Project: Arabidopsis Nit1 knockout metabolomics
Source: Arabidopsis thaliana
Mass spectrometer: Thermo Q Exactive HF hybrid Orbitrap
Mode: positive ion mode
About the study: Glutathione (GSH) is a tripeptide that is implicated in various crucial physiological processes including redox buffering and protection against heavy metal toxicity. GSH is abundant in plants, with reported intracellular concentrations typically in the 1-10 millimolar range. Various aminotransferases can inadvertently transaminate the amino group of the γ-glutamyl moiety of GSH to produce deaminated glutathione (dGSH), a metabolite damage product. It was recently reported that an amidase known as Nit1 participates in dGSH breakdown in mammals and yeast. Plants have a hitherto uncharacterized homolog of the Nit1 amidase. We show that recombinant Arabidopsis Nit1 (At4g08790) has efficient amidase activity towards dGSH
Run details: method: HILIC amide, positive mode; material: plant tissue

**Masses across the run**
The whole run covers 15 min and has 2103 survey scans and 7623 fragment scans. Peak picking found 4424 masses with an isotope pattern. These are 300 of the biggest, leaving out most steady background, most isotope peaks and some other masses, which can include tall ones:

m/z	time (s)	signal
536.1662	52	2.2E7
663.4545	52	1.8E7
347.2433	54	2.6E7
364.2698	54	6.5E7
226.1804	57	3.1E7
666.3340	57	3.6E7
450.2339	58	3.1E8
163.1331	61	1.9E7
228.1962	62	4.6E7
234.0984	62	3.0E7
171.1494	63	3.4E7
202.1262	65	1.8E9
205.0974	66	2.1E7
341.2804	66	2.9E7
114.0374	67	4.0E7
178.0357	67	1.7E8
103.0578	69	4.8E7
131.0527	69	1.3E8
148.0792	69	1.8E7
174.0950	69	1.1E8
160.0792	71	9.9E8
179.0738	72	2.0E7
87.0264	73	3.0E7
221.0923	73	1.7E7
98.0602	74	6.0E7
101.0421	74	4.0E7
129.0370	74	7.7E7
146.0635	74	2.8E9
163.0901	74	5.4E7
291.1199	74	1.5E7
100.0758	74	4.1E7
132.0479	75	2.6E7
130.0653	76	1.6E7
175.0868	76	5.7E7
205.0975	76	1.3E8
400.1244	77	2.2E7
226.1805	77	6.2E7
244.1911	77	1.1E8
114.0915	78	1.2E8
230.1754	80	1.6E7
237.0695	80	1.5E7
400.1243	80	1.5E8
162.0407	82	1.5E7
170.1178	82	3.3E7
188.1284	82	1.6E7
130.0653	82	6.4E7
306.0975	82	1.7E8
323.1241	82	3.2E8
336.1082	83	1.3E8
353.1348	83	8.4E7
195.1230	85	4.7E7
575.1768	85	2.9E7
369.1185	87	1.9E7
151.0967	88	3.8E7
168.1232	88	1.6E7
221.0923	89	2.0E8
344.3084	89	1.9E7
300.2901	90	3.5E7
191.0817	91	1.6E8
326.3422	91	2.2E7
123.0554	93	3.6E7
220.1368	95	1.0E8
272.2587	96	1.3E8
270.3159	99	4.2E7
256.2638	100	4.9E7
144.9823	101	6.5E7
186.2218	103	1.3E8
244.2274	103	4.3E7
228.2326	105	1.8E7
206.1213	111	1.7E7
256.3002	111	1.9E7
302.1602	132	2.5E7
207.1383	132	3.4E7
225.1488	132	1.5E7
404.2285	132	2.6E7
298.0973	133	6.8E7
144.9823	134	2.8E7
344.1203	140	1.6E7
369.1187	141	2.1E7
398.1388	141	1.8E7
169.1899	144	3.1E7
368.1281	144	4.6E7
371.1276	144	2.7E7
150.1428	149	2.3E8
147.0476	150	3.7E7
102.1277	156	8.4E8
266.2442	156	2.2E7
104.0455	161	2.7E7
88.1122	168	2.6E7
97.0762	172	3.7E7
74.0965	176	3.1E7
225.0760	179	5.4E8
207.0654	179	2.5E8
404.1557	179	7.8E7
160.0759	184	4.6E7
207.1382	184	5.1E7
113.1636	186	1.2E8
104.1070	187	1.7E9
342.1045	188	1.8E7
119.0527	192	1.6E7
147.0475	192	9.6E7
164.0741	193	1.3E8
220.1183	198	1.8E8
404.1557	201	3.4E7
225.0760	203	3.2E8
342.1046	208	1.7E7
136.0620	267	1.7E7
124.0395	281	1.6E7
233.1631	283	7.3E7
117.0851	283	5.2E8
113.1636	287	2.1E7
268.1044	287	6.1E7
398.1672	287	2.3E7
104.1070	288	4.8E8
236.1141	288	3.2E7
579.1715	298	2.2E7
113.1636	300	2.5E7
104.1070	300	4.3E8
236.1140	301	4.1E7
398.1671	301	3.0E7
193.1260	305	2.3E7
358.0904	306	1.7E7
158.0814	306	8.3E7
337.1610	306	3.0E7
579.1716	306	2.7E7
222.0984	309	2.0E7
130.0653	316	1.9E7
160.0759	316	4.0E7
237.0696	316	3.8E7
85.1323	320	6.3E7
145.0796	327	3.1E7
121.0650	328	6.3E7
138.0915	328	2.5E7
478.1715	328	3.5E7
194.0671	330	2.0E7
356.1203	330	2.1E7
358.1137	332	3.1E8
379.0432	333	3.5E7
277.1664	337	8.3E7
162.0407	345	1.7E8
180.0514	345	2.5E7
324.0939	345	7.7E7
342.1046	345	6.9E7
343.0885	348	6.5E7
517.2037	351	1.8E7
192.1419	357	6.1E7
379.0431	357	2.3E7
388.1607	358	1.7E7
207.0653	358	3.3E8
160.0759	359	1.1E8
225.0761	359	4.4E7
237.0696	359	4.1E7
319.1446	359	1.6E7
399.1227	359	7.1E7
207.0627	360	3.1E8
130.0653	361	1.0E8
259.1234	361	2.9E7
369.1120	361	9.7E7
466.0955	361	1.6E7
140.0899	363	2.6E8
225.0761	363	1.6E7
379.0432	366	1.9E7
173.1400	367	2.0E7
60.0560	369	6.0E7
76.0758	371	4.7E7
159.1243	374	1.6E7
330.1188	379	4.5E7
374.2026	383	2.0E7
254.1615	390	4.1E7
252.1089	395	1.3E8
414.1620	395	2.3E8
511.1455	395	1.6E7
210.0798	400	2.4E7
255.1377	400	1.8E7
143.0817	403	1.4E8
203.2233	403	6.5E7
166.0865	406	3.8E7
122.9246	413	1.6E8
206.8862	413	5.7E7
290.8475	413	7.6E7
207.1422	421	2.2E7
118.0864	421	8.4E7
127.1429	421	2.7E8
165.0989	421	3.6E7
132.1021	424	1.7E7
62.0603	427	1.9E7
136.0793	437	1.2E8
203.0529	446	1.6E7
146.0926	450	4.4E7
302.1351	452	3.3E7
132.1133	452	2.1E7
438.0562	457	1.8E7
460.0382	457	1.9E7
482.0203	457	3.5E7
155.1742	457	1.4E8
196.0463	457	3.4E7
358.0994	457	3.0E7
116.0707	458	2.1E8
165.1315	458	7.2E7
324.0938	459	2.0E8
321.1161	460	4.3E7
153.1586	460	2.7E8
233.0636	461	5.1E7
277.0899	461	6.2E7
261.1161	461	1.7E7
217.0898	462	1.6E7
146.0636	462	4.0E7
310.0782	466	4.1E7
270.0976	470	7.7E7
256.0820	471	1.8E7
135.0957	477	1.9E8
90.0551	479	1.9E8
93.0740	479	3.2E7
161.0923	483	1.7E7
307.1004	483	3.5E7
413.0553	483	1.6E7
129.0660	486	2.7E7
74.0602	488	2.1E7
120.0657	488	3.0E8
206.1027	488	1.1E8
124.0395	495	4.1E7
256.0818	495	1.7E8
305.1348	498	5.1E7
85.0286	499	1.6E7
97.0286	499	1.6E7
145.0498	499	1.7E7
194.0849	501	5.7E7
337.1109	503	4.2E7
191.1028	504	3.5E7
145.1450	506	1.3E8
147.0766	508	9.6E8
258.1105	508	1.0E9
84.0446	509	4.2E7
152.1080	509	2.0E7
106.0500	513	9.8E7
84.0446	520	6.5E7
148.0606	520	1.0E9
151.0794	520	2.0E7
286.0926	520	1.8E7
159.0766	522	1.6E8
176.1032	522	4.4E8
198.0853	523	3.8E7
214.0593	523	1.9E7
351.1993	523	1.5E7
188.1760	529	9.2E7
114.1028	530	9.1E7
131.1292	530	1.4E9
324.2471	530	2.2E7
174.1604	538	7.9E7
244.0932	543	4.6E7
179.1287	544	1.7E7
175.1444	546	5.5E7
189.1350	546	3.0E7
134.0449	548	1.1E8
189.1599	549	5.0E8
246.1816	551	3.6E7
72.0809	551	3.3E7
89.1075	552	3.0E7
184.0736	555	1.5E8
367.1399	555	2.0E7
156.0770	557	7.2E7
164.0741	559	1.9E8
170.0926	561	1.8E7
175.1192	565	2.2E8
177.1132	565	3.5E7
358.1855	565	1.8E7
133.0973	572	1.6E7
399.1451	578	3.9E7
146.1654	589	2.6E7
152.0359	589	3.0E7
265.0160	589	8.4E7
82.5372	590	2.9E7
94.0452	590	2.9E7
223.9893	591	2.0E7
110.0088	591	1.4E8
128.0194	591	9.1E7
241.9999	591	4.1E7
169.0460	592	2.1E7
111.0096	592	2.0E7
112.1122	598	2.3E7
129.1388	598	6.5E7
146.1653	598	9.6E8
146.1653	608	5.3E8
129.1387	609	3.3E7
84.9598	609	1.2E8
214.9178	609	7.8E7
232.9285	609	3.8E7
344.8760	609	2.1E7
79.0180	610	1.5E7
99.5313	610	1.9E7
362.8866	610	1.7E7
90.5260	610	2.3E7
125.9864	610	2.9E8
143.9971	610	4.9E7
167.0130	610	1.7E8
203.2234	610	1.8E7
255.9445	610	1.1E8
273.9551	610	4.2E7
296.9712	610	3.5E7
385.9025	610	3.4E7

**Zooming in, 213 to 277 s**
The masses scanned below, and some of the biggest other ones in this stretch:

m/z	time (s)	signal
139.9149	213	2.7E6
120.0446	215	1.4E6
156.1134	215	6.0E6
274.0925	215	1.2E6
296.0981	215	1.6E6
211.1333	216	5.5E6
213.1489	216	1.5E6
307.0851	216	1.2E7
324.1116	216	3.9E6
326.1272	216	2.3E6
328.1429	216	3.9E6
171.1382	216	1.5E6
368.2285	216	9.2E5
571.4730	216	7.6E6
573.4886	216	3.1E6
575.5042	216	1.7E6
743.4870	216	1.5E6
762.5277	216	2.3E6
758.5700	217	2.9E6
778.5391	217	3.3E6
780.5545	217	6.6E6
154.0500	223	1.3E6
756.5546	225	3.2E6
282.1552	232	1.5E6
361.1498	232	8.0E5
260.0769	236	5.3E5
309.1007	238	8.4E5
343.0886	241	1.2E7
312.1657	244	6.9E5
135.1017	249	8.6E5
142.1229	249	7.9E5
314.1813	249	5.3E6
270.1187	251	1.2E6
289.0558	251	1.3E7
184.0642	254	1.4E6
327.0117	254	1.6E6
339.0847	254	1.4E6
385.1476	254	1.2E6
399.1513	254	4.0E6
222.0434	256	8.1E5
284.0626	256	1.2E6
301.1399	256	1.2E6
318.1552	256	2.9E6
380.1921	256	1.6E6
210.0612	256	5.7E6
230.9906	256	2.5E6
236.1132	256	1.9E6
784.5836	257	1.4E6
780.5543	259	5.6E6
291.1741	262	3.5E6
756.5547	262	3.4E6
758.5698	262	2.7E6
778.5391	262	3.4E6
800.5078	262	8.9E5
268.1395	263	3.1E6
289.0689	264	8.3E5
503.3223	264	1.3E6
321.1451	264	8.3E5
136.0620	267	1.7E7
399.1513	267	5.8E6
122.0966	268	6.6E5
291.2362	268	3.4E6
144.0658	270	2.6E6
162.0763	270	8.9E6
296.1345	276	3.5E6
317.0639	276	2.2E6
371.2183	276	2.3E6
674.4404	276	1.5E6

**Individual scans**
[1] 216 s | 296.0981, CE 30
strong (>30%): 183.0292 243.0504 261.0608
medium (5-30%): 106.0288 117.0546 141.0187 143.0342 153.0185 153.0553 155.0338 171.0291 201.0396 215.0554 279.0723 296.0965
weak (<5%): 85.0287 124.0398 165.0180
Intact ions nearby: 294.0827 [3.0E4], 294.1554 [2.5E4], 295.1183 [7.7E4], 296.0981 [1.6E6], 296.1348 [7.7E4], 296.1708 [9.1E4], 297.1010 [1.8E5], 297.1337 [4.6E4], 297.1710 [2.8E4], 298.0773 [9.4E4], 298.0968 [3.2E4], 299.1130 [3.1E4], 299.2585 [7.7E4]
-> C10H18NO9+; most likely C10H14O9 as [M+NH4]+. No structure assigned.
Annotated peaks:
  296.0965: C10H18NO9+ (precursor)
  279.0723: C10H15O9+ (loss of NH3)
  261.0608: C10H13O8+ (loss of H2O + NH3)
  243.0504: C10H11O7+ (loss of 2 H2O + NH3)
  215.0554: C9H11O6+
  201.0396: C8H9O6+
  183.0292: C8H7O5+
  171.0291: C7H7O5+
  165.0180: C8H5O4+
  155.0338: C7H7O4+
  153.0553: C8H9O3+
  153.0185: C7H5O4+
  143.0342: C6H7O4+
  141.0187: C6H5O4+
  117.0546: C5H9O3+
  85.0287: C4H5O2+

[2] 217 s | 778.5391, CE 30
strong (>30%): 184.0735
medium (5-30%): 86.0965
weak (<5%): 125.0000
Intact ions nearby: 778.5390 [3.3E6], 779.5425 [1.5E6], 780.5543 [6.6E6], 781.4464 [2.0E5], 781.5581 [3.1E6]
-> Lipid: PC 36:6 (C44H76NO8P, [M+H]+). Only the total of carbons and double bonds is known.
Annotated peaks:
  184.0735: C5H15NO4P+
  125.0000: C2H6O4P+
  86.0965: C5H12N+

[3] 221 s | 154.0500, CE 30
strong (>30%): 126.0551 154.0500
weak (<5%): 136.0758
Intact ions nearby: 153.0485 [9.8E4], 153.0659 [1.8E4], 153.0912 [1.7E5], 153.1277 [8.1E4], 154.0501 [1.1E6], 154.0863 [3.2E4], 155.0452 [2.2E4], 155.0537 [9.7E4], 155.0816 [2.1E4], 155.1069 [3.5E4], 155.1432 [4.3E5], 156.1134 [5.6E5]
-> C7H8NO3+; most likely C7H7NO3 as [M+H]+. No structure assigned. Likely class: Pyridines and derivatives.
Annotated peaks:
  154.0500: C7H8NO3+ (precursor)
  126.0551: C6H8NO2+ (loss of CO)

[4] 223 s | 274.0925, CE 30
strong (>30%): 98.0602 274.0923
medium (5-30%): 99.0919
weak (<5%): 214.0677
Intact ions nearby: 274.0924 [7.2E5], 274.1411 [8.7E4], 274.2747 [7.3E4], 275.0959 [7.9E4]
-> Ion C11H16NO7+; neutral C11H15NO7, RDBE 5; structure open.
Annotated peaks:
  274.0923: C11H16NO7+ (precursor)
  98.0602: C5H8NO+

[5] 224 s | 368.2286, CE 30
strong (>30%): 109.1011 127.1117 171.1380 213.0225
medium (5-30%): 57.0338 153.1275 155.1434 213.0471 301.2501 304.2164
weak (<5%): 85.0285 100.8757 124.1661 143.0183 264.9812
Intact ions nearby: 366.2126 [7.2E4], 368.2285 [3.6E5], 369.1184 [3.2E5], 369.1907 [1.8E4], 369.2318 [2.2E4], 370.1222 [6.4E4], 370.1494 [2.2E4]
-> C16H34NO8+; most likely C16H30O8 as [M+NH4]+. No structure assigned.
Annotated peaks:
  171.1380: C10H19O2+
  155.1434: C10H19O+
  153.1275: C10H17O+
  127.1117: C8H15O+
  109.1011: C8H13+
  85.0285: C4H5O2+
  57.0338: C3H5O+

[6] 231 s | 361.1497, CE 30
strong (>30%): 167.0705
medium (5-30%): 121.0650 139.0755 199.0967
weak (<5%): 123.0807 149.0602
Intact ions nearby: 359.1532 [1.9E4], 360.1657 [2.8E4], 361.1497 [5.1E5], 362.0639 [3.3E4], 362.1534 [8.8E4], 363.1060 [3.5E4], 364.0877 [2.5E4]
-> C16H25O9+; most likely C16H24O9 as [M+H]+. No structure assigned.
Annotated peaks:
  199.0967: C10H15O4+
  167.0705: C9H11O3+
  149.0602: C9H9O2+
  139.0755: C8H11O2+
  123.0807: C8H11O+
  121.0650: C8H9O+
Chance of each structure for C16H24O9 [M+H]+:
  13% COC(=O)C1=COC(OC2OC(CO)C(O)C(O)C2O)C2CCCC12 (in silico)
  87% none of these

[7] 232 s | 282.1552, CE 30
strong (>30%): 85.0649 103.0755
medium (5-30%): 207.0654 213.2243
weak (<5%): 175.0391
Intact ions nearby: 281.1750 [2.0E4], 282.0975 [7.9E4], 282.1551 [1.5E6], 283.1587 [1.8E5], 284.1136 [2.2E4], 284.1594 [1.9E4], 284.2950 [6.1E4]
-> C11H24NO7+; most likely C11H20O7 as [M+NH4]+. No structure assigned.
Annotated peaks:
  103.0755: C5H11O2+
  85.0649: C5H9O+

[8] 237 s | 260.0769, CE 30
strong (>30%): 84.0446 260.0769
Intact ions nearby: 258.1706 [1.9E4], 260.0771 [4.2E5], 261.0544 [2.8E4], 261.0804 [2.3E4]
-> Composition C10H14NO7+; not identified further.
Annotated peaks:
  260.0769: C10H14NO7+ (precursor)
  84.0446: C4H6NO+

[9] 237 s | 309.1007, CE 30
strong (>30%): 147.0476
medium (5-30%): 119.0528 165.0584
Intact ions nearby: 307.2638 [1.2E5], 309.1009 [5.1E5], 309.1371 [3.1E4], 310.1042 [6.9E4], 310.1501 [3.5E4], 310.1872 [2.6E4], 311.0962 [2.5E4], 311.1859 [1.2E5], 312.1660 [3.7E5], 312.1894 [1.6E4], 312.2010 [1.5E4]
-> Tentative composition C12H21O7S+. Another ion of the same compound would help confirm this.
Annotated peaks:
  165.0584: C6H13O3S+
  147.0476: C6H11O2S+
  119.0528: C5H11OS+

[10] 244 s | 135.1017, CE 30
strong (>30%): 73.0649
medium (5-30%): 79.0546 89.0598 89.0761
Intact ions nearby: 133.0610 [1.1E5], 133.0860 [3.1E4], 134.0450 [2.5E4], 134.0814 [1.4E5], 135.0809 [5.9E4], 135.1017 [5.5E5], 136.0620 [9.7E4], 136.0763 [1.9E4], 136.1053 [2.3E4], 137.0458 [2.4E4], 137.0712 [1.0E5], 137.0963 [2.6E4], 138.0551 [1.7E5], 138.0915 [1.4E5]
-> Composition C6H15O3+; not identified further. Likely class: Organooxygen compounds. May be an in-source fragment.
Annotated peaks:
  89.0598: C4H9O2+ (loss of C2H6O)
  73.0649: C4H9O+ (loss of C2H6O2)

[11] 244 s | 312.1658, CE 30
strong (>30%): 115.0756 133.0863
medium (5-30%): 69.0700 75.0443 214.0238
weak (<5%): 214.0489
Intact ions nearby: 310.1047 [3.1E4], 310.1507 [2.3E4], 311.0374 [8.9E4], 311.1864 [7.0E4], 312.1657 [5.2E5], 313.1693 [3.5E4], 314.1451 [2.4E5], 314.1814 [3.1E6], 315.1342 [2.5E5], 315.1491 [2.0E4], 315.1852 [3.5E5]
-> Composition C12H26NO8+; not identified further.
Annotated peaks:
  133.0863: C6H13O3+
  115.0756: C6H11O2+
  75.0443: C3H7O2+
  69.0700: C5H9+

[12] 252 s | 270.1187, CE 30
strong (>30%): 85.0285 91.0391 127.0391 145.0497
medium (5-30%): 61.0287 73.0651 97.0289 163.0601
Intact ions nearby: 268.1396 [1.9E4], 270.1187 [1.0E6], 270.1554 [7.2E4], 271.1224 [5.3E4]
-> C9H20NO8+; most likely C9H16O8 as [M+NH4]+. No structure assigned.
Annotated peaks:
  163.0601: C6H11O5+
  145.0497: C6H9O4+
  127.0391: C6H7O3+
  97.0289: C5H5O2+
  91.0391: C3H7O3+
  85.0285: C4H5O2+
  73.0651: C4H9O+
  61.0287: C2H5O2+

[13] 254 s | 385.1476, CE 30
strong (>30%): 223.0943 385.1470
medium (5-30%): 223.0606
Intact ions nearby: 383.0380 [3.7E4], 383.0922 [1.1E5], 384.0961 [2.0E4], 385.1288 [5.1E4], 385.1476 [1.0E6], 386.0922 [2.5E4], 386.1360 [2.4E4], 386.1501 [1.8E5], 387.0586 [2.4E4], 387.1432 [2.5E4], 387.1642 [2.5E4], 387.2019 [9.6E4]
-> C16H26NaO9+; most likely C16H26O9 as [M+Na]+. No structure assigned.
Annotated peaks:
  385.1470: C16H26NaO9+ (precursor)
  223.0943: C10H16NaO4+

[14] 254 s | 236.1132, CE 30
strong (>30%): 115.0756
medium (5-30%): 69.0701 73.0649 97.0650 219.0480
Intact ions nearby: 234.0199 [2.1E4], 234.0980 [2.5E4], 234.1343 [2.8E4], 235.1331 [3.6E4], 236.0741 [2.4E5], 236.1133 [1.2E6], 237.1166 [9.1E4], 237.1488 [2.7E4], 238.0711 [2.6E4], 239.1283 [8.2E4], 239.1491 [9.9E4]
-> C9H18NO6+; most likely C9H14O6 as [M+NH4]+. No structure assigned.
Annotated peaks:
  115.0756: C6H11O2+
  97.0650: C6H9O+
  73.0649: C4H9O+
  69.0701: C5H9+

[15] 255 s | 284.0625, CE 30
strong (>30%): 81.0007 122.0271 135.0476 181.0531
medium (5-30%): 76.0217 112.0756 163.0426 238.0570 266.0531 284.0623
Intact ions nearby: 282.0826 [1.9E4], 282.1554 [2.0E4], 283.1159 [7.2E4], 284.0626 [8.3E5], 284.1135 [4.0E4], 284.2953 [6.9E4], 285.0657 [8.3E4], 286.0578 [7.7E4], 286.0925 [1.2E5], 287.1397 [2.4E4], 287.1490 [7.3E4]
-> C9H18NO5S2+; most likely C9H17NO5S2 as [M+H]+. No structure assigned. Likely class: Carboxylic acids and derivatives.
Annotated peaks:
  284.0623: C9H18NO5S2+ (precursor)
  238.0570: C8H16NO3S2+ (loss of CH2O2)
  181.0531: C6H13O4S+
  163.0426: C6H11O3S+
  135.0476: C5H11O2S+
  122.0271: C3H8NO2S+
  112.0756: C6H10NO+
  81.0007: CH5O2S+
  76.0217: C2H6NS+
Chance of each structure for C9H17NO5S2 [M+H]+:
  15% CS(=O)(=O)CCCCC(=O)NC(CS)C(=O)O (in silico)
  85% none of these

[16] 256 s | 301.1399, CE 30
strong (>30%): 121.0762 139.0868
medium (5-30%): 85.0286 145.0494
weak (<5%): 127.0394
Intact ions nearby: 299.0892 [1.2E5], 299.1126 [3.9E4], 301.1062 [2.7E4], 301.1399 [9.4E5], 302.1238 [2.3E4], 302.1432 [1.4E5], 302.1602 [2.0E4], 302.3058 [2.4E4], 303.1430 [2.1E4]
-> C13H21N2O6+; most likely C13H20N2O6 as [M+H]+. No structure assigned. Likely class: Organooxygen compounds.
Annotated peaks:
  145.0494: C6H9O4+
  139.0868: C7H11N2O+
  127.0394: C6H7O3+
  121.0762: C7H9N2+
  85.0286: C4H5O2+

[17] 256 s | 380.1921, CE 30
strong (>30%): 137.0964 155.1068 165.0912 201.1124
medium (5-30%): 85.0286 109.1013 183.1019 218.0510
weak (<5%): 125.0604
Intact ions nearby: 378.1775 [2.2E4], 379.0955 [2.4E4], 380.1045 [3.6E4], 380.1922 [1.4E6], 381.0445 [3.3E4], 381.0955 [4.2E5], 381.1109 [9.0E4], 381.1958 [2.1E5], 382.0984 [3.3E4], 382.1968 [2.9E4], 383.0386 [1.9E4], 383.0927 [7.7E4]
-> Composition C16H30NO9+; not identified further.
Annotated peaks:
  218.0510: C4H12NO9+
  201.1124: C10H17O4+
  183.1019: C10H15O3+
  165.0912: C10H13O2+
  155.1068: C9H15O2+
  137.0964: C9H13O+
  125.0604: C7H9O2+
  109.1013: C8H13+
  85.0286: C4H5O2+

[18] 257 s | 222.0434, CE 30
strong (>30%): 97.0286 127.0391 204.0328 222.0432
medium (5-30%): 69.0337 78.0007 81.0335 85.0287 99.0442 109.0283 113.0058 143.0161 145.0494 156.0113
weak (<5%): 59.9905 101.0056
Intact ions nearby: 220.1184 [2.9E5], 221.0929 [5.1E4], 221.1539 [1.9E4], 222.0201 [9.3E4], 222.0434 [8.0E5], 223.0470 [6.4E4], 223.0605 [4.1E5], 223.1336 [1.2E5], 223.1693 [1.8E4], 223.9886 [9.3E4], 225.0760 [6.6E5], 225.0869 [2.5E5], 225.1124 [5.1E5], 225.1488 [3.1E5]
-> Composition C7H12NO5S+; not identified further.
Annotated peaks:
  222.0432: C7H12NO5S+ (precursor)
  204.0328: C7H10NO4S+ (loss of H2O)
  156.0113: C6H6NO2S+
  145.0494: C6H9O4+ (loss of CH3NOS)
  143.0161: C6H7O2S+ (loss of CH5NO3)
  127.0391: C6H7O3+ (loss of CH5NO2S)
  113.0058: C5H5OS+
  109.0283: C6H5O2+
  101.0056: C4H5OS+
  99.0442: C5H7O2+
  97.0286: C5H5O2+
  85.0287: C4H5O2+
  81.0335: C5H5O+
  78.0007: CH4NOS+
  69.0337: C4H5O+
  59.9905: CH2NS+
Chance of each structure for C7H11NO5S [M+H]+:
  29% N=C1OC2C(OC(CO)C(O)C2O)S1
  16% OCC1OC2NC(=S)OC2C(O)C1O
  14% OCC(O)C1OC2NC(=S)OC2C1O
  6% OCC(O)C1OC(O)C2OC(=S)NC12
  5% OCC1OC(O)C(O)C2NC(=S)OC12
  30% none of these

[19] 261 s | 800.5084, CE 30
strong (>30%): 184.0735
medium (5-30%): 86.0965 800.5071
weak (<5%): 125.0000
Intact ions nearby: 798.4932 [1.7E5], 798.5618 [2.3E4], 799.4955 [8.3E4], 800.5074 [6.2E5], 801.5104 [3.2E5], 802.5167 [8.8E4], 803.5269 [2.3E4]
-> Composition C42H75NO11P+; not identified further.
Annotated peaks:
  800.5071: C42H75NO11P+ (precursor)
  184.0735: C5H15NO4P+
  125.0000: C2H6O4P+
  86.0965: C5H12N+

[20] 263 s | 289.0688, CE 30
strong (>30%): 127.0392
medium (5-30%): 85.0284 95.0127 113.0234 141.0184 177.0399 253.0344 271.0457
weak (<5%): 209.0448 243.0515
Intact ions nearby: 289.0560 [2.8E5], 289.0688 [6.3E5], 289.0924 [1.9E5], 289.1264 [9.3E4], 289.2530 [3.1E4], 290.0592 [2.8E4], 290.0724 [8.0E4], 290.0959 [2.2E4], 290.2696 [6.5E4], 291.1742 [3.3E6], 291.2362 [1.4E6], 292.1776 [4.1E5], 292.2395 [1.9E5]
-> C10H18KO7+; most likely C10H18O7 as [M+K]+. No structure assigned. Another ion of the same compound would help confirm this.
Annotated peaks:
  177.0399: C6H9O6+
  141.0184: C6H5O4+
  127.0392: C6H7O3+
  113.0234: C5H5O3+
  95.0127: C5H3O2+
  85.0284: C4H5O2+

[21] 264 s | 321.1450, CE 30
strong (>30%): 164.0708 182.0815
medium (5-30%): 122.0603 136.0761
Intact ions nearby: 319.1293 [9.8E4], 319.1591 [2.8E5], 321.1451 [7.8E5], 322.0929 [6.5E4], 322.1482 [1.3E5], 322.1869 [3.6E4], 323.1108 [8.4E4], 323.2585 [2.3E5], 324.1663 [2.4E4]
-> Composition C16H21N2O5+; not identified further.
Annotated peaks:
  182.0815: C9H12NO3+
  164.0708: C9H10NO2+
  136.0761: C8H10NO+
  122.0603: C7H8NO+

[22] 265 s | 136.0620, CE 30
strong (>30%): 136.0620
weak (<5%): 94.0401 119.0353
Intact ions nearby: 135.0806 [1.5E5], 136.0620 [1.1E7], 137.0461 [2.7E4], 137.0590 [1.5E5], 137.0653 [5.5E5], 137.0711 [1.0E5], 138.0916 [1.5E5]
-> Composition C5H6N5+; not identified further.
Annotated peaks:
  136.0620: C5H6N5+ (precursor)
  119.0353: C5H3N4+ (loss of NH3)
  94.0401: C4H4N3+ (loss of CH2N2)

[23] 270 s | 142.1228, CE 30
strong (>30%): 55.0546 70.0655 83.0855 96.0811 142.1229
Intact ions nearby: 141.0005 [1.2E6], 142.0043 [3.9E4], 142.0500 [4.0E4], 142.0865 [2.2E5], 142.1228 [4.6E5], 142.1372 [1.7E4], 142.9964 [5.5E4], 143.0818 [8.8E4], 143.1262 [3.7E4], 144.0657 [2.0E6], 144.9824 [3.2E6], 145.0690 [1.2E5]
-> Composition C8H16NO+; not identified further.
Annotated peaks:
  142.1229: C8H16NO+ (precursor)
  96.0811: C6H10N+ (loss of C2H6O)
  83.0855: C6H11+ (loss of C2H5NO)
  70.0655: C4H8N+ (loss of C4H8O)
  55.0546: C4H7+ (loss of C4H9NO)

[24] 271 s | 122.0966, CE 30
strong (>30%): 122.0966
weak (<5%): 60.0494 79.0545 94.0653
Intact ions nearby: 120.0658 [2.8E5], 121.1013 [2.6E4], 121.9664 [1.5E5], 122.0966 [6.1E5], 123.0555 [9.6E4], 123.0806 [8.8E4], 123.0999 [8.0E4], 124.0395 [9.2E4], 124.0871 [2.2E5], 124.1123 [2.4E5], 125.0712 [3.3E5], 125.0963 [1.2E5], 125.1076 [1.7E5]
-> Composition C8H12N+; not identified further.
Annotated peaks:
  122.0966: C8H12N+ (precursor)
  94.0653: C6H8N+ (loss of C2H4)
  79.0545: C6H7+ (loss of C2H5N)

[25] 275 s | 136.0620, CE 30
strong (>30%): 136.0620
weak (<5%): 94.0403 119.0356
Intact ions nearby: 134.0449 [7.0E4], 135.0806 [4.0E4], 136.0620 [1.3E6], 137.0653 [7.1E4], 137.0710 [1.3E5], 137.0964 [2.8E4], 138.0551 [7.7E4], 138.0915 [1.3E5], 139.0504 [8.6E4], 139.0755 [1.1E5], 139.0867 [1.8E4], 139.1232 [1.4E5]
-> Composition C5H6N5+; not identified further.
Annotated peaks:
  136.0620: C5H6N5+ (precursor)
  119.0356: C5H3N4+ (loss of NH3)
  94.0403: C4H4N3+ (loss of CH2N2)

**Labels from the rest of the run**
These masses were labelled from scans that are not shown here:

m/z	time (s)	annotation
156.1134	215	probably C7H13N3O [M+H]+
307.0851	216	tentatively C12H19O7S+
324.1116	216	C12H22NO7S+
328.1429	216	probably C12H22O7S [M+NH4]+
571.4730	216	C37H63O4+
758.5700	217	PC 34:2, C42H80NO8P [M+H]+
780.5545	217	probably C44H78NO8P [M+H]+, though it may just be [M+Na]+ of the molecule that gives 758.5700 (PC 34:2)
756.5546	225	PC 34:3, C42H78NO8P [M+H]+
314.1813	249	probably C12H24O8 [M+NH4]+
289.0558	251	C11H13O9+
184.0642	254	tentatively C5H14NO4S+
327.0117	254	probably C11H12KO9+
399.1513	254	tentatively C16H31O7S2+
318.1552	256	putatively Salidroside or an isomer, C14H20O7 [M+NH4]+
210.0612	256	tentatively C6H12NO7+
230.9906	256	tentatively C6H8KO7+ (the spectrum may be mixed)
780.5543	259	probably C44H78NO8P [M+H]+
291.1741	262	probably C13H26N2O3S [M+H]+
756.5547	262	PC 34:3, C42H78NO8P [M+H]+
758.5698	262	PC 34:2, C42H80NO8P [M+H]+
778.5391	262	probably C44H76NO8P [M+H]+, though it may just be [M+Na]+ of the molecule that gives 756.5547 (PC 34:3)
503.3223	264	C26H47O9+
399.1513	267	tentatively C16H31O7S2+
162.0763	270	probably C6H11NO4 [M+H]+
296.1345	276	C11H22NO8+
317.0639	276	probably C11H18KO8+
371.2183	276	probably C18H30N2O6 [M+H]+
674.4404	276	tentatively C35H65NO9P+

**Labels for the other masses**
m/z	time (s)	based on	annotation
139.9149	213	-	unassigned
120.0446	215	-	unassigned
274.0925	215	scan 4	C11H16NO7+
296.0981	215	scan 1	probably C10H14O9 [M+NH4]+
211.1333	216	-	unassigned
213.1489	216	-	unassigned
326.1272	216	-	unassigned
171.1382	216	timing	probably an in-source fragment of the molecule that gives 368.2285 (C16H30O8)
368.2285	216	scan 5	probably C16H30O8 [M+NH4]+
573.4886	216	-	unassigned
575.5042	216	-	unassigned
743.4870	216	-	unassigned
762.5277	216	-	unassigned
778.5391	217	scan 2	PC 36:6, C44H76NO8P [M+H]+
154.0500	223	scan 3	probably C7H7NO3 [M+H]+
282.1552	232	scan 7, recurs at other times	probably C11H20O7 [M+NH4]+ (perhaps background, or a peak's tail)
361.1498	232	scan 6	probably C16H24O9 [M+H]+
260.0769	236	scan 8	C10H14NO7+
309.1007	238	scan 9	tentatively C12H21O7S+
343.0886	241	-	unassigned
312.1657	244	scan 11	C12H26NO8+
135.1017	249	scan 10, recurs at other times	C6H15O3+ (perhaps background, or a peak's tail)
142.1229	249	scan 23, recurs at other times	C8H16NO+ (perhaps background, or a peak's tail)
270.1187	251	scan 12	probably C9H16O8 [M+NH4]+
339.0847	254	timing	probably [M+K]+ of the molecule that gives 318.1552 (putatively Salidroside or an isomer)
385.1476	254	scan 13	probably C16H26O9 [M+Na]+
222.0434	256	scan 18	C7H12NO5S+
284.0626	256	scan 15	probably C9H17NO5S2 [M+H]+
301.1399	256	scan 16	probably C13H20N2O6 [M+H]+
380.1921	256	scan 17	C16H30NO9+
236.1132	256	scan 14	probably C9H14O6 [M+NH4]+
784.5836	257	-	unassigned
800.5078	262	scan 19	C42H75NO11P+
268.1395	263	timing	probably [M+NH4]+ of the molecule that gives 289.0689 (C10H18O7)
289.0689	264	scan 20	probably C10H18O7 [M+K]+
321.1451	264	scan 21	C16H21N2O5+
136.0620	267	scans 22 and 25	C5H6N5+
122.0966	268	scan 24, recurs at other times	C8H12N+ (perhaps background, or a peak's tail)
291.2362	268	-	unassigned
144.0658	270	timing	probably [M+H-H2O]+ of the molecule that gives 162.0763 (C6H11NO4)

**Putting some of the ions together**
- At 216 s, 2 masses probably come from one molecule, C16H30O8: 368.2285 [M+NH4]+ and 171.1382 fragment.
- At 256 s, 2 masses probably come from one molecule, putatively Salidroside or an isomer (C14H20O7): 318.1552 [M+NH4]+ and 339.0847 [M+K]+.
- At 264 s, 2 masses probably come from one molecule, C10H18O7: 289.0689 [M+K]+ and 268.1395 [M+NH4]+.
- At 270 s, 2 masses probably come from one molecule, C6H11NO4: 162.0763 [M+H]+ and 144.0658 [M+H-H2O]+.